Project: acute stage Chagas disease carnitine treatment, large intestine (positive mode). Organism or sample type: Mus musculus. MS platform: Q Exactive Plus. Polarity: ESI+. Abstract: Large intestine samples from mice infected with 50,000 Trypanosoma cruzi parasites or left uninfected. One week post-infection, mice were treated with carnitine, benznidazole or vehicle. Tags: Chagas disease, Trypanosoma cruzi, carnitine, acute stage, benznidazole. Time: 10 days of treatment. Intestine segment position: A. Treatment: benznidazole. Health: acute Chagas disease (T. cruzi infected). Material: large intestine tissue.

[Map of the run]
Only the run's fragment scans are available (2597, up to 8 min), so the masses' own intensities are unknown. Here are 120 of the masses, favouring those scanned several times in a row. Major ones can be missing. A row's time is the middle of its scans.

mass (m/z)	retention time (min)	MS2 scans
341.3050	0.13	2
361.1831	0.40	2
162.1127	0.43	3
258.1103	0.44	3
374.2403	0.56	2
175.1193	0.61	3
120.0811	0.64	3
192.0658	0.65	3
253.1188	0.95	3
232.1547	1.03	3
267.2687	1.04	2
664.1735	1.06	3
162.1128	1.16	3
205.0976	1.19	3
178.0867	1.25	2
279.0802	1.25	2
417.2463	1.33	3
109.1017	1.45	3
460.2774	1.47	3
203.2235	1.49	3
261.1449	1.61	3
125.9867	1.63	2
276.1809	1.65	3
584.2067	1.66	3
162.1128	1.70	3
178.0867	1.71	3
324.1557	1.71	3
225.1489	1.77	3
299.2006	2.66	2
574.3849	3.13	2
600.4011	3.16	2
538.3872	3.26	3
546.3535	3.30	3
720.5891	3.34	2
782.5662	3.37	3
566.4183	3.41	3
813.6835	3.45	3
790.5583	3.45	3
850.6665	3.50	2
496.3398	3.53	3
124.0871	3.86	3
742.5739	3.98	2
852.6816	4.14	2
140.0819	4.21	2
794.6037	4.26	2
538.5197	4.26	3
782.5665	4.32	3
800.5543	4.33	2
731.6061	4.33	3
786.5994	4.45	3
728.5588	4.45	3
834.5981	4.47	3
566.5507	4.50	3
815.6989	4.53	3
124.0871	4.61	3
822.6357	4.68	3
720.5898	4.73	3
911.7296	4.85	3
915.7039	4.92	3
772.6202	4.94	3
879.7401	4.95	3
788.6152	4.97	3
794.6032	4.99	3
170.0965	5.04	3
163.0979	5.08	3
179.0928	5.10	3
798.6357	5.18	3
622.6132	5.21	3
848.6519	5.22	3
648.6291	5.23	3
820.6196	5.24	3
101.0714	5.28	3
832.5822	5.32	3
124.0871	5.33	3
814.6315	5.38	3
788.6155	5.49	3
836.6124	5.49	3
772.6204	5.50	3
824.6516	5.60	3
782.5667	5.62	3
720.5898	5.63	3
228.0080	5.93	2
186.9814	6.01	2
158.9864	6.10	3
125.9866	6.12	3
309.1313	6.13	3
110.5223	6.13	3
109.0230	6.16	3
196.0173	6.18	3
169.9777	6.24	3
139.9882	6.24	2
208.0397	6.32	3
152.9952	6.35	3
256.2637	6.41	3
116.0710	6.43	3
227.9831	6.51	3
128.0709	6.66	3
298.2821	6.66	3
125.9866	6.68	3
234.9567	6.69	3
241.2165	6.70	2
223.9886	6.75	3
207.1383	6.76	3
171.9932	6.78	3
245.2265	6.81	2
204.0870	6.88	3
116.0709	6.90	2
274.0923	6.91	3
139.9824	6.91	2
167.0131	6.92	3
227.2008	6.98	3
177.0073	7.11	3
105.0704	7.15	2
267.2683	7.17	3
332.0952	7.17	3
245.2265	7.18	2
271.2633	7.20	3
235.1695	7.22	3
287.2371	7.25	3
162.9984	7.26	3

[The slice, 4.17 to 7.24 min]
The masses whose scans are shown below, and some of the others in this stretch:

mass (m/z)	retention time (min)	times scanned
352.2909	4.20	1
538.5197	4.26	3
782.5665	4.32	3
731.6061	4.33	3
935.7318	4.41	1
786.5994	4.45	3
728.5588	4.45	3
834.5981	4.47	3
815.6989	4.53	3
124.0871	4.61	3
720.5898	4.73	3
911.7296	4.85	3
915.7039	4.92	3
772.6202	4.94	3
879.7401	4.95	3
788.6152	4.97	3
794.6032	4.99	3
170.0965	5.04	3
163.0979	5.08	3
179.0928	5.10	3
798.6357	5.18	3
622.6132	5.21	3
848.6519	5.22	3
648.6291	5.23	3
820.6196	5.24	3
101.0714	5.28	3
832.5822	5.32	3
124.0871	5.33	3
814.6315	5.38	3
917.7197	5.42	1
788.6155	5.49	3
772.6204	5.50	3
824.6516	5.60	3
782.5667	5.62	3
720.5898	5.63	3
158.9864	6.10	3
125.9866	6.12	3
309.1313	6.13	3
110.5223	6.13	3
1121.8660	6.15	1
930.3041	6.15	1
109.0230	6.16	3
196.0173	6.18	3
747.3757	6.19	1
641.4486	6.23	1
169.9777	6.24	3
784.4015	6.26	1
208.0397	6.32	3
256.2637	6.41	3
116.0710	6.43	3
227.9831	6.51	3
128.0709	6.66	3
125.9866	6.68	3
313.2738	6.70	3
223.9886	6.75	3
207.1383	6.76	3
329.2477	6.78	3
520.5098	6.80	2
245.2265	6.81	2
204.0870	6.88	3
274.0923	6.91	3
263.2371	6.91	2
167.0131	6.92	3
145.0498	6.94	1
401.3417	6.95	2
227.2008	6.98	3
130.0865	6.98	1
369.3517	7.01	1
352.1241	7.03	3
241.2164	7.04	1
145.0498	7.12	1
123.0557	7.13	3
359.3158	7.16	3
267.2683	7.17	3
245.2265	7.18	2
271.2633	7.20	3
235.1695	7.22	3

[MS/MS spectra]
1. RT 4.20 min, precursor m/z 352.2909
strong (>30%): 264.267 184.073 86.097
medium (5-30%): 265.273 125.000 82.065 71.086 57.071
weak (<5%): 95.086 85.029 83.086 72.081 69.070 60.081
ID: Small ions: 86.097 C5H12N+, 82.065 C5H8N+, 71.086 C5H11+, 57.071 C4H9+.

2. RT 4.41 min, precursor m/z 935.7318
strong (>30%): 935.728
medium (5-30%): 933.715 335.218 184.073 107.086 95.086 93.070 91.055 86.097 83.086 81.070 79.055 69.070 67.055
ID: Small ions: 107.086 C8H11+, 95.086 C7H11+, 93.070 C7H9+, 91.055 C7H7+, 86.097 C5H12N+, 83.086 C6H11+, 81.070 C6H9+, 79.055 C6H7+, 69.070 C5H9+, 67.055 C5H7+. Commonly read as 91.055 (benzyl or tropylium), though other structures fit.

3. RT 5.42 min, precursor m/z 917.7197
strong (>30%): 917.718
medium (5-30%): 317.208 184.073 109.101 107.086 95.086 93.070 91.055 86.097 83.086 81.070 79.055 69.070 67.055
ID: Small ions: 109.101 C8H13+, 107.086 C8H11+, 95.086 C7H11+, 93.070 C7H9+, 91.055 C7H7+, 86.097 C5H12N+, 83.086 C6H11+, 81.070 C6H9+, 79.055 C6H7+, 69.070 C5H9+, 67.055 C5H7+. Commonly read as 91.055 (benzyl or tropylium), though other structures fit.

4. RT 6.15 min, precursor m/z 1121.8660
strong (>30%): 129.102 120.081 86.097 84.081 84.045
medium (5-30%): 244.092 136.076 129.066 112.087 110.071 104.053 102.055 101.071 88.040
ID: Small ions: 129.066 C5H9N2O2+, 120.081 C8H10N+, 112.087 C5H10N3+, 110.071 C5H8N3+, 102.055 C4H8NO2+, 101.071 C4H9N2O+, 88.040 C3H6NO2+, 86.097 C5H12N+, 84.081 C5H10N+, 84.045 C4H6NO+. Commonly read as 120.081 (phenylalanine immonium), 110.071 (histidine immonium), 86.097 (leucine or isoleucine immonium), though other structures fit.

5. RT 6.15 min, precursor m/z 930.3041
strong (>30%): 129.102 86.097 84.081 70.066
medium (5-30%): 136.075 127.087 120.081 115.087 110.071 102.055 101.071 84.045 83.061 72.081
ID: Small ions: 120.081 C8H10N+, 115.087 C5H11N2O+, 110.071 C5H8N3+, 102.055 C4H8NO2+, 101.071 C4H9N2O+, 86.097 C5H12N+, 84.081 C5H10N+, 84.045 C4H6NO+, 83.061 C4H7N2+, 72.081 C4H10N+, 70.066 C4H8N+. Commonly read as 110.071 (histidine immonium), 86.097 (leucine or isoleucine immonium), 84.081 (lysine or pipecolate immonium), though other structures fit.

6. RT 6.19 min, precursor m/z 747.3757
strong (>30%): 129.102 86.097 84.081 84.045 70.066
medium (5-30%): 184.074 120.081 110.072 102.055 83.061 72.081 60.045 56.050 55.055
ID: Small ions: 120.081 C8H10N+, 110.072 C5H8N3+, 102.055 C4H8NO2+, 86.097 C5H12N+, 84.081 C5H10N+, 84.045 C4H6NO+, 83.061 C4H7N2+, 72.081 C4H10N+, 70.066 C4H8N+, 60.045 C2H6NO+, 56.050 C3H6N+, 55.055 C4H7+. Commonly read as 110.072 (histidine immonium), 84.081 (lysine or pipecolate immonium), 84.045 (glutamate or glutamine fragment), though other structures fit.

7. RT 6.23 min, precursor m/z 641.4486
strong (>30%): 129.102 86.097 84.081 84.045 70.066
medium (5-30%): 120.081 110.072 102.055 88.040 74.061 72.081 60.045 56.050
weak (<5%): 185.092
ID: Small ions: 120.081 C8H10N+, 110.072 C5H8N3+, 102.055 C4H8NO2+, 88.040 C3H6NO2+, 86.097 C5H12N+, 84.081 C5H10N+, 84.045 C4H6NO+, 74.061 C3H8NO+, 72.081 C4H10N+, 70.066 C4H8N+, 60.045 C2H6NO+, 56.050 C3H6N+. Commonly read as 110.072 (histidine immonium), 86.097 (leucine or isoleucine immonium), 84.081 (lysine or pipecolate immonium), though other structures fit.

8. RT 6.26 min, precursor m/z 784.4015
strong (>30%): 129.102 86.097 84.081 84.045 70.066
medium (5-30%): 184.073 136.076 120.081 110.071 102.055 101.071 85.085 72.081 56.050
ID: Small ions: 120.081 C8H10N+, 110.071 C5H8N3+, 102.055 C4H8NO2+, 101.071 C4H9N2O+, 86.097 C5H12N+, 84.081 C5H10N+, 84.045 C4H6NO+, 72.081 C4H10N+, 70.066 C4H8N+, 56.050 C3H6N+. Commonly read as 110.071 (histidine immonium), 84.081 (lysine or pipecolate immonium), 84.045 (glutamate or glutamine fragment), though other structures fit.

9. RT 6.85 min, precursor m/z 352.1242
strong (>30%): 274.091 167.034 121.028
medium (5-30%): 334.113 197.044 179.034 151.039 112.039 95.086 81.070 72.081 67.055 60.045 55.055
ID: Ion C13H22NO10+, likely [M+H]+ of C13H21NO10; structure open. Class: Organooxygen compounds.
Structure candidates for C13H21NO10 [M+H]+, most likely first: N-Acetyl-9-O-acetylneuraminic acid, CC(=O)NC1C(O)CC(O)(C(=O)O)OC1C(O)C(O)COC(C)=O: 0.12; CC(=O)NC1C(OC(C)=O)CC(O)(C(=O)O)OC1C(O)C(O)CO: 0.10; 7-O-Acetyl-N-acetylneuraminic acid, CC(=O)NC1C(O)CC(O)(C(=O)O)OC1C(OC(C)=O)C(O)CO: 0.04; CC(=O)NC1C(O)CC(OC(C)=O)(C(=O)O)OC1C(O)C(O)CO: 0.03; none of these: 0.71
Fragment ions: 55.055 C4H7+; 60.045 C2H6NO+; 67.055 C5H7+; 72.081 C4H10N+; 81.070 C6H9+; 95.086 C7H11+; 112.039 C5H6NO2+; 121.028 C7H5O2+; 151.039 C8H7O3+; 167.034 C8H7O4+; 179.034 C9H7O4+; 274.091 C11H16NO7+ (C2H6O3 lost); 334.113 C13H20NO9+ (H2O lost)

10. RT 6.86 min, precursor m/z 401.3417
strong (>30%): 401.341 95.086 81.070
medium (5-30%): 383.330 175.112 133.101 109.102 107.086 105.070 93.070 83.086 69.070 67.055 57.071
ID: Ion C27H45O2+, likely [M+H]+ of C27H44O2; structure open. Class: Steroids and steroid derivatives.
Fragment ions: 57.071 C4H9+; 67.055 C5H7+; 69.070 C5H9+; 81.070 C6H9+; 83.086 C6H11+; 93.070 C7H9+; 95.086 C7H11+; 105.070 C8H9+; 107.086 C8H11+; 109.102 C8H13+; 133.101 C10H13+; 175.112 C12H15O+; 383.330 C27H43O+ (H2O lost); 401.341 C27H45O2+ (precursor)

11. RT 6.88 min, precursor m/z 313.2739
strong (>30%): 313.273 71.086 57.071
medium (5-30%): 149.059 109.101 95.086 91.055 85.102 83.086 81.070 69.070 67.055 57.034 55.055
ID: Ion formula C19H37O3+; adduct and structure open.
Fragment ions: 55.055 C4H7+; 57.034 C3H5O+; 57.071 C4H9+; 67.055 C5H7+; 69.070 C5H9+; 71.086 C5H11+; 81.070 C6H9+; 83.086 C6H11+; 85.102 C6H13+; 91.055 C7H7+; 95.086 C7H11+; 109.101 C8H13+; 313.273 C19H37O3+ (precursor)

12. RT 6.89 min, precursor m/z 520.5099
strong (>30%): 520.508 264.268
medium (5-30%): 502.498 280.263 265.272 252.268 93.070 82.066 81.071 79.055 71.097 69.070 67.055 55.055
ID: [M+H-H2O]+ of Cer 18:1;O2/16:0, C34H67NO3 (rule-based lipid annotation). Double-bond positions are not determined.
Fragment ions: 55.055 C4H7+; 67.055 C5H7+; 69.070 C5H9+; 79.055 C6H7+; 81.071 C6H9+; 82.066 C5H8N+; 93.070 C7H9+; 252.268 C17H34N+; 264.268 C18H34N+; 280.263 C18H34NO+; 502.498 C34H64NO+ (H2O lost); 520.508 C34H66NO2+ (precursor)

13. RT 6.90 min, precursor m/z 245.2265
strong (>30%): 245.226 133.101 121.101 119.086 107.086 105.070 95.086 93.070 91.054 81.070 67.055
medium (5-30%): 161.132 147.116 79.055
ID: Precursor ion composition C18H29+; no structure assigned.
Fragment ions: 67.055 C5H7+; 79.055 C6H7+; 81.070 C6H9+; 91.054 C7H7+; 93.070 C7H9+; 95.086 C7H11+; 105.070 C8H9+; 107.086 C8H11+; 119.086 C9H11+; 121.101 C9H13+; 133.101 C10H13+; 147.116 C11H15+ (C7H14 lost); 161.132 C12H17+ (C6H12 lost); 245.226 C18H29+ (precursor)

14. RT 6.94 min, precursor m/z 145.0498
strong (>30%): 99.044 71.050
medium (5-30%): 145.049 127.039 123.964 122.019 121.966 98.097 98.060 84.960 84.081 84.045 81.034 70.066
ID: Ion formula C6H9O4+; adduct and structure open.
Fragment ions: 71.050 C4H7O+ (C2H2O3 lost); 81.034 C5H5O+ (CH2O2 + H2O lost); 99.044 C5H7O2+ (CH2O2 lost); 127.039 C6H7O3+ (H2O lost); 145.049 C6H9O4+ (precursor)

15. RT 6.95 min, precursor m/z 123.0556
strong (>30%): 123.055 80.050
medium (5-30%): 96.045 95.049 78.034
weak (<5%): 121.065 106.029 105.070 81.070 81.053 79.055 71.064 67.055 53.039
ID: Nicotinamide, C6H6N2O, [M+H]+, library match (level 2). SMILES c1ncccc1C(N)=O Could also be Isonicotinamide (NC(=O)c1ccncc1). Belongs to Organoheterocyclic compounds / Pyridines and derivatives.
Fragment ions: 53.039 C4H5+ (C2H2N2O lost); 78.034 C5H4N+ (CH3NO lost); 80.050 C5H6N+ (HNCO lost); 96.045 C5H6NO+ (HCN lost); 106.029 C6H4NO+ (NH3 lost); 123.055 C6H7N2O+ (precursor)

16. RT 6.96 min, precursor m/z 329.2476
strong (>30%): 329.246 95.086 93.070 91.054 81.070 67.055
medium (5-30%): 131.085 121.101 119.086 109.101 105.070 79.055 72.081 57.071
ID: Ion formula C22H33O2+; adduct and structure open.
Fragment ions: 57.071 C4H9+; 67.055 C5H7+; 79.055 C6H7+; 81.070 C6H9+; 91.054 C7H7+; 93.070 C7H9+; 95.086 C7H11+; 105.070 C8H9+; 109.101 C8H13+; 119.086 C9H11+; 121.101 C9H13+; 131.085 C10H11+; 329.246 C22H33O2+ (precursor)

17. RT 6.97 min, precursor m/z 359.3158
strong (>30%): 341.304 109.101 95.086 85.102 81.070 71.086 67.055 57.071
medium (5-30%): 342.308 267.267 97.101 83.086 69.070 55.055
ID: Ion C21H43O4+, likely [M+H]+ of C21H42O4; structure open. Class: Glycerolipids.
Fragment ions: 55.055 C4H7+; 57.071 C4H9+; 67.055 C5H7+; 69.070 C5H9+; 71.086 C5H11+; 81.070 C6H9+; 83.086 C6H11+; 85.102 C6H13+; 95.086 C7H11+; 97.101 C7H13+; 109.101 C8H13+

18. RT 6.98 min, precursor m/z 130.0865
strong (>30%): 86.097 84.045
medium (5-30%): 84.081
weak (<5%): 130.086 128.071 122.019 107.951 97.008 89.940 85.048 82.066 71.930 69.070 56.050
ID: Ion formula C6H12NO2+; adduct and structure open.
Fragment ions: 82.066 C5H8N+ (CH4O2 lost); 84.045 C4H6NO+ (C2H6O lost); 84.081 C5H10N+ (CH2O2 lost); 86.097 C5H12N+ (CO2 lost); 130.086 C6H12NO2+ (precursor)

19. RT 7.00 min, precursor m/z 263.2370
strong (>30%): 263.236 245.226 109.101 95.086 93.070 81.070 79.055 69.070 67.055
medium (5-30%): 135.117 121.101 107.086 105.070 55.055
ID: Ion formula C18H31O+; adduct and structure open. Class: Fatty Acyls.
Fragment ions: 55.055 C4H7+; 67.055 C5H7+; 69.070 C5H9+; 79.055 C6H7+; 81.070 C6H9+; 93.070 C7H9+; 95.086 C7H11+; 105.070 C8H9+; 107.086 C8H11+; 109.101 C8H13+; 121.101 C9H13+; 135.117 C10H15+; 245.226 C18H29+ (H2O lost); 263.236 C18H31O+ (precursor)

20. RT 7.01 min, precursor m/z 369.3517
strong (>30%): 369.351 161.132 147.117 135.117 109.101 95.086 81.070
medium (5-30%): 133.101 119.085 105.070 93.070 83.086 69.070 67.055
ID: Ion formula C27H45+; adduct and structure open. Class: Steroids and steroid derivatives.
Fragment ions: 67.055 C5H7+; 69.070 C5H9+; 81.070 C6H9+; 83.086 C6H11+; 93.070 C7H9+; 95.086 C7H11+; 105.070 C8H9+; 109.101 C8H13+; 119.085 C9H11+; 133.101 C10H13+; 135.117 C10H15+; 147.117 C11H15+; 161.132 C12H17+; 369.351 C27H45+ (precursor)

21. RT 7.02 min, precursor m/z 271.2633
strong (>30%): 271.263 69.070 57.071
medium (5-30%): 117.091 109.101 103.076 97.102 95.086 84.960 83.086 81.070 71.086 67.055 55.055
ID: Ion C17H35O2+, likely [M+H]+ of C17H34O2; structure open. Class: Fatty Acyls.
Fragment ions: 55.055 C4H7+; 57.071 C4H9+; 67.055 C5H7+; 69.070 C5H9+; 71.086 C5H11+; 81.070 C6H9+; 83.086 C6H11+; 95.086 C7H11+; 97.102 C7H13+; 103.076 C5H11O2+; 109.101 C8H13+; 117.091 C6H13O2+; 271.263 C17H35O2+ (precursor)

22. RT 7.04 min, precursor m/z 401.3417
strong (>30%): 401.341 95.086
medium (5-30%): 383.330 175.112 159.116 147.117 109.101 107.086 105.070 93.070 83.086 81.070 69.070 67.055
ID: Ion C27H45O2+, likely [M+H]+ of C27H44O2; structure open. Class: Steroids and steroid derivatives.
Fragment ions: 67.055 C5H7+; 69.070 C5H9+; 81.070 C6H9+; 83.086 C6H11+; 93.070 C7H9+; 95.086 C7H11+; 105.070 C8H9+; 107.086 C8H11+; 109.101 C8H13+; 147.117 C11H15+; 159.116 C12H15+; 175.112 C12H15O+; 383.330 C27H43O+ (H2O lost); 401.341 C27H45O2+ (precursor)

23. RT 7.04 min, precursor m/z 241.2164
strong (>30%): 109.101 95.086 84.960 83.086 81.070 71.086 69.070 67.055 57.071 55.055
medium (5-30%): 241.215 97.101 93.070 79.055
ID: Formula only (level 4): ion C15H29O2+; adduct uncertain.
Fragment ions: 55.055 C4H7+; 57.071 C4H9+; 67.055 C5H7+; 69.070 C5H9+; 71.086 C5H11+; 79.055 C6H7+; 81.070 C6H9+; 83.086 C6H11+; 93.070 C7H9+; 95.086 C7H11+; 97.101 C7H13+; 109.101 C8H13+; 241.215 C15H29O2+ (precursor)

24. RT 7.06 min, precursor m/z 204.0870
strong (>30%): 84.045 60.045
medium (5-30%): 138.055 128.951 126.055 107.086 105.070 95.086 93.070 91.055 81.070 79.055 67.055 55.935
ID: Ion formula C8H14NO5+; adduct and structure open.
Structure candidates for C8H15NO6 [M+H-H2O]+, most likely first: N-Acetyl-glucopyranosylamine, CC(=O)NC1OC(CO)C(O)C(O)C1O: 0.07; N-acetylglucosamine, CC(=O)NC1C(O)OC(CO)C(O)C1O: 0.03; none of these: 0.90
Fragment ions: 60.045 C2H6NO+; 67.055 C5H7+; 79.055 C6H7+; 81.070 C6H9+; 84.045 C4H6NO+; 91.055 C7H7+; 93.070 C7H9+; 95.086 C7H11+; 126.055 C6H8NO2+ (C2H6O3 lost); 138.055 C7H8NO2+

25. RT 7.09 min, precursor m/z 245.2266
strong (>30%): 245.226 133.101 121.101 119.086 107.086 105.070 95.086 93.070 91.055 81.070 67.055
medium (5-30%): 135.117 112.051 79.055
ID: Level 4: C18H29+.
Fragment ions: 67.055 C5H7+; 79.055 C6H7+; 81.070 C6H9+; 91.055 C7H7+; 93.070 C7H9+; 95.086 C7H11+; 105.070 C8H9+; 107.086 C8H11+; 119.086 C9H11+; 121.101 C9H13+; 133.101 C10H13+; 135.117 C10H15+; 245.226 C18H29+ (precursor)

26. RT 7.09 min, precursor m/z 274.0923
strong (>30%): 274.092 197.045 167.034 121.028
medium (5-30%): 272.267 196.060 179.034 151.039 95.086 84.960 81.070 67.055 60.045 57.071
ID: Ion formula C11H16NO7+; adduct and structure open.
Fragment ions: 57.071 C4H9+; 60.045 C2H6NO+; 67.055 C5H7+; 81.070 C6H9+; 95.086 C7H11+; 121.028 C7H5O2+; 151.039 C8H7O3+; 167.034 C8H7O4+; 179.034 C9H7O4+; 197.045 C9H9O5+ (C2H7NO2 lost); 274.092 C11H16NO7+ (precursor)

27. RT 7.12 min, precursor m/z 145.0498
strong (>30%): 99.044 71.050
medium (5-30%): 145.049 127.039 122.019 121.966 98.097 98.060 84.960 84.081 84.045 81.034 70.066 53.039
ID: Ion formula C6H9O4+; adduct and structure open.
Fragment ions: 53.039 C4H5+ (C2H4O4 lost); 71.050 C4H7O+ (C2H2O3 lost); 81.034 C5H5O+ (CH2O2 + H2O lost); 99.044 C5H7O2+ (CH2O2 lost); 127.039 C6H7O3+ (H2O lost); 145.049 C6H9O4+ (precursor)

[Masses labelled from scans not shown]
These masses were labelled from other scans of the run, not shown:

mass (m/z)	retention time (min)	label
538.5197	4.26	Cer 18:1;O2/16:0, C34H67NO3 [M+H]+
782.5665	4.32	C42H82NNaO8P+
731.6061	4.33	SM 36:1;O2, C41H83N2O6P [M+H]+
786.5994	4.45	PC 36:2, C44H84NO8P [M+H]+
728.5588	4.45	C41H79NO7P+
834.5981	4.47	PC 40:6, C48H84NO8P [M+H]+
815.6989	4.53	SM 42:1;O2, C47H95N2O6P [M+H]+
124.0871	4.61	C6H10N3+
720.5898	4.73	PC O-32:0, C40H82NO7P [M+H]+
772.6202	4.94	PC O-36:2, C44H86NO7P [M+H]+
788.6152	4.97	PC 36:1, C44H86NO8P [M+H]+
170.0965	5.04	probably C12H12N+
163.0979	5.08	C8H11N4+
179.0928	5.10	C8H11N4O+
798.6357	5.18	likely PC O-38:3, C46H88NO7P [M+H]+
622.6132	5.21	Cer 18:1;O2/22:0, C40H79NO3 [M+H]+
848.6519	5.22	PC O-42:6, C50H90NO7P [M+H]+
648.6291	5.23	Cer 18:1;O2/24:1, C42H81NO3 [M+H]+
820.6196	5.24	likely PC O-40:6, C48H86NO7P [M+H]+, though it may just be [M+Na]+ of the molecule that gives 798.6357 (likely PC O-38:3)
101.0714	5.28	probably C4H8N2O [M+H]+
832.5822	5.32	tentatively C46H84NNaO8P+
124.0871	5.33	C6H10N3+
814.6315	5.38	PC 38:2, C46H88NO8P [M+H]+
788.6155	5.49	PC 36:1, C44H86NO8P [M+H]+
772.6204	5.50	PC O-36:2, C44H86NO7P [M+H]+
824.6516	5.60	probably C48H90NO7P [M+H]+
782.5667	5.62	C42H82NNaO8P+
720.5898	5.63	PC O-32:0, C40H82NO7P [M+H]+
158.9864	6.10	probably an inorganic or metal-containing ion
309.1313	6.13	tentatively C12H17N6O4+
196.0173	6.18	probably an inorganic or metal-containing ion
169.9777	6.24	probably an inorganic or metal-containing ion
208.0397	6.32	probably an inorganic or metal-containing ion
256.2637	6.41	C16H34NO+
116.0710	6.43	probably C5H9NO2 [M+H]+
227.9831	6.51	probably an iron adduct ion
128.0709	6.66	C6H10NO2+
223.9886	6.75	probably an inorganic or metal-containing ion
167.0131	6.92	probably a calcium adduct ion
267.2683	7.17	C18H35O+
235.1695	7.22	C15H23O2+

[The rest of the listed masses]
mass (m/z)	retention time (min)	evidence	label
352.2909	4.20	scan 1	unlabelled
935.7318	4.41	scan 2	unlabelled
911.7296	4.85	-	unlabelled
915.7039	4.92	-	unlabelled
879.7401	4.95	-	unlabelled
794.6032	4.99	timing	probably [M+Na]+ of the molecule that gives 772.6202 (PC O-36:2)
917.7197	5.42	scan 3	unlabelled
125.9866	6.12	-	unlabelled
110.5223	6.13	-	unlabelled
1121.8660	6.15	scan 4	unlabelled
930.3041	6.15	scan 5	unlabelled
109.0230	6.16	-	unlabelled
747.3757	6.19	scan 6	unlabelled
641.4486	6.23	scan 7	unlabelled
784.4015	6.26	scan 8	unlabelled
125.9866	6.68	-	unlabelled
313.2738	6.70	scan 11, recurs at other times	C19H37O3+ (perhaps background, or a peak's tail)
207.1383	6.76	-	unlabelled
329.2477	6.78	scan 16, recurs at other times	C22H33O2+ (perhaps background, or a peak's tail)
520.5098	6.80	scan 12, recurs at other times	Cer 18:1;O2/16:0, C34H67NO3 [M+H-H2O]+ (perhaps background, or a peak's tail)
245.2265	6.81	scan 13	C18H29+
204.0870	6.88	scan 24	C8H14NO5+
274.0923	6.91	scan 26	C11H16NO7+
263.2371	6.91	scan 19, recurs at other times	C18H31O+ (perhaps background, or a peak's tail)
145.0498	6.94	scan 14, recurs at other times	C6H9O4+ (perhaps background, or a peak's tail)
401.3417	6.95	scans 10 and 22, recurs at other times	probably C27H44O2 [M+H]+ (perhaps background, or a peak's tail)
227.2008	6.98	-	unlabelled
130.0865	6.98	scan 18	C6H12NO2+
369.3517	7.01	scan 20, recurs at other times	C27H45+ (perhaps background, or a peak's tail)
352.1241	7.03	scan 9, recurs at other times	probably C13H21NO10 [M+H]+ (perhaps background, or a peak's tail)
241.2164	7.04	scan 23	C15H29O2+
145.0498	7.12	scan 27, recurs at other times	C6H9O4+ (perhaps background, or a peak's tail)
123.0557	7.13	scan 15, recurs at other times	putatively Nicotinamide or an isomer, C6H6N2O [M+H]+ (perhaps background, or a peak's tail)
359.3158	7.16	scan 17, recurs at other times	probably C21H42O4 [M+H]+ (perhaps background, or a peak's tail)
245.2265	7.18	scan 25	C18H29+
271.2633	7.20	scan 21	probably C17H34O2 [M+H]+

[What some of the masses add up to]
- At 4.94 min, 2 masses probably come from one molecule, PC O-36:2 (C44H86NO7P): 772.6202 [M+H]+ and 794.6032 [M+Na]+.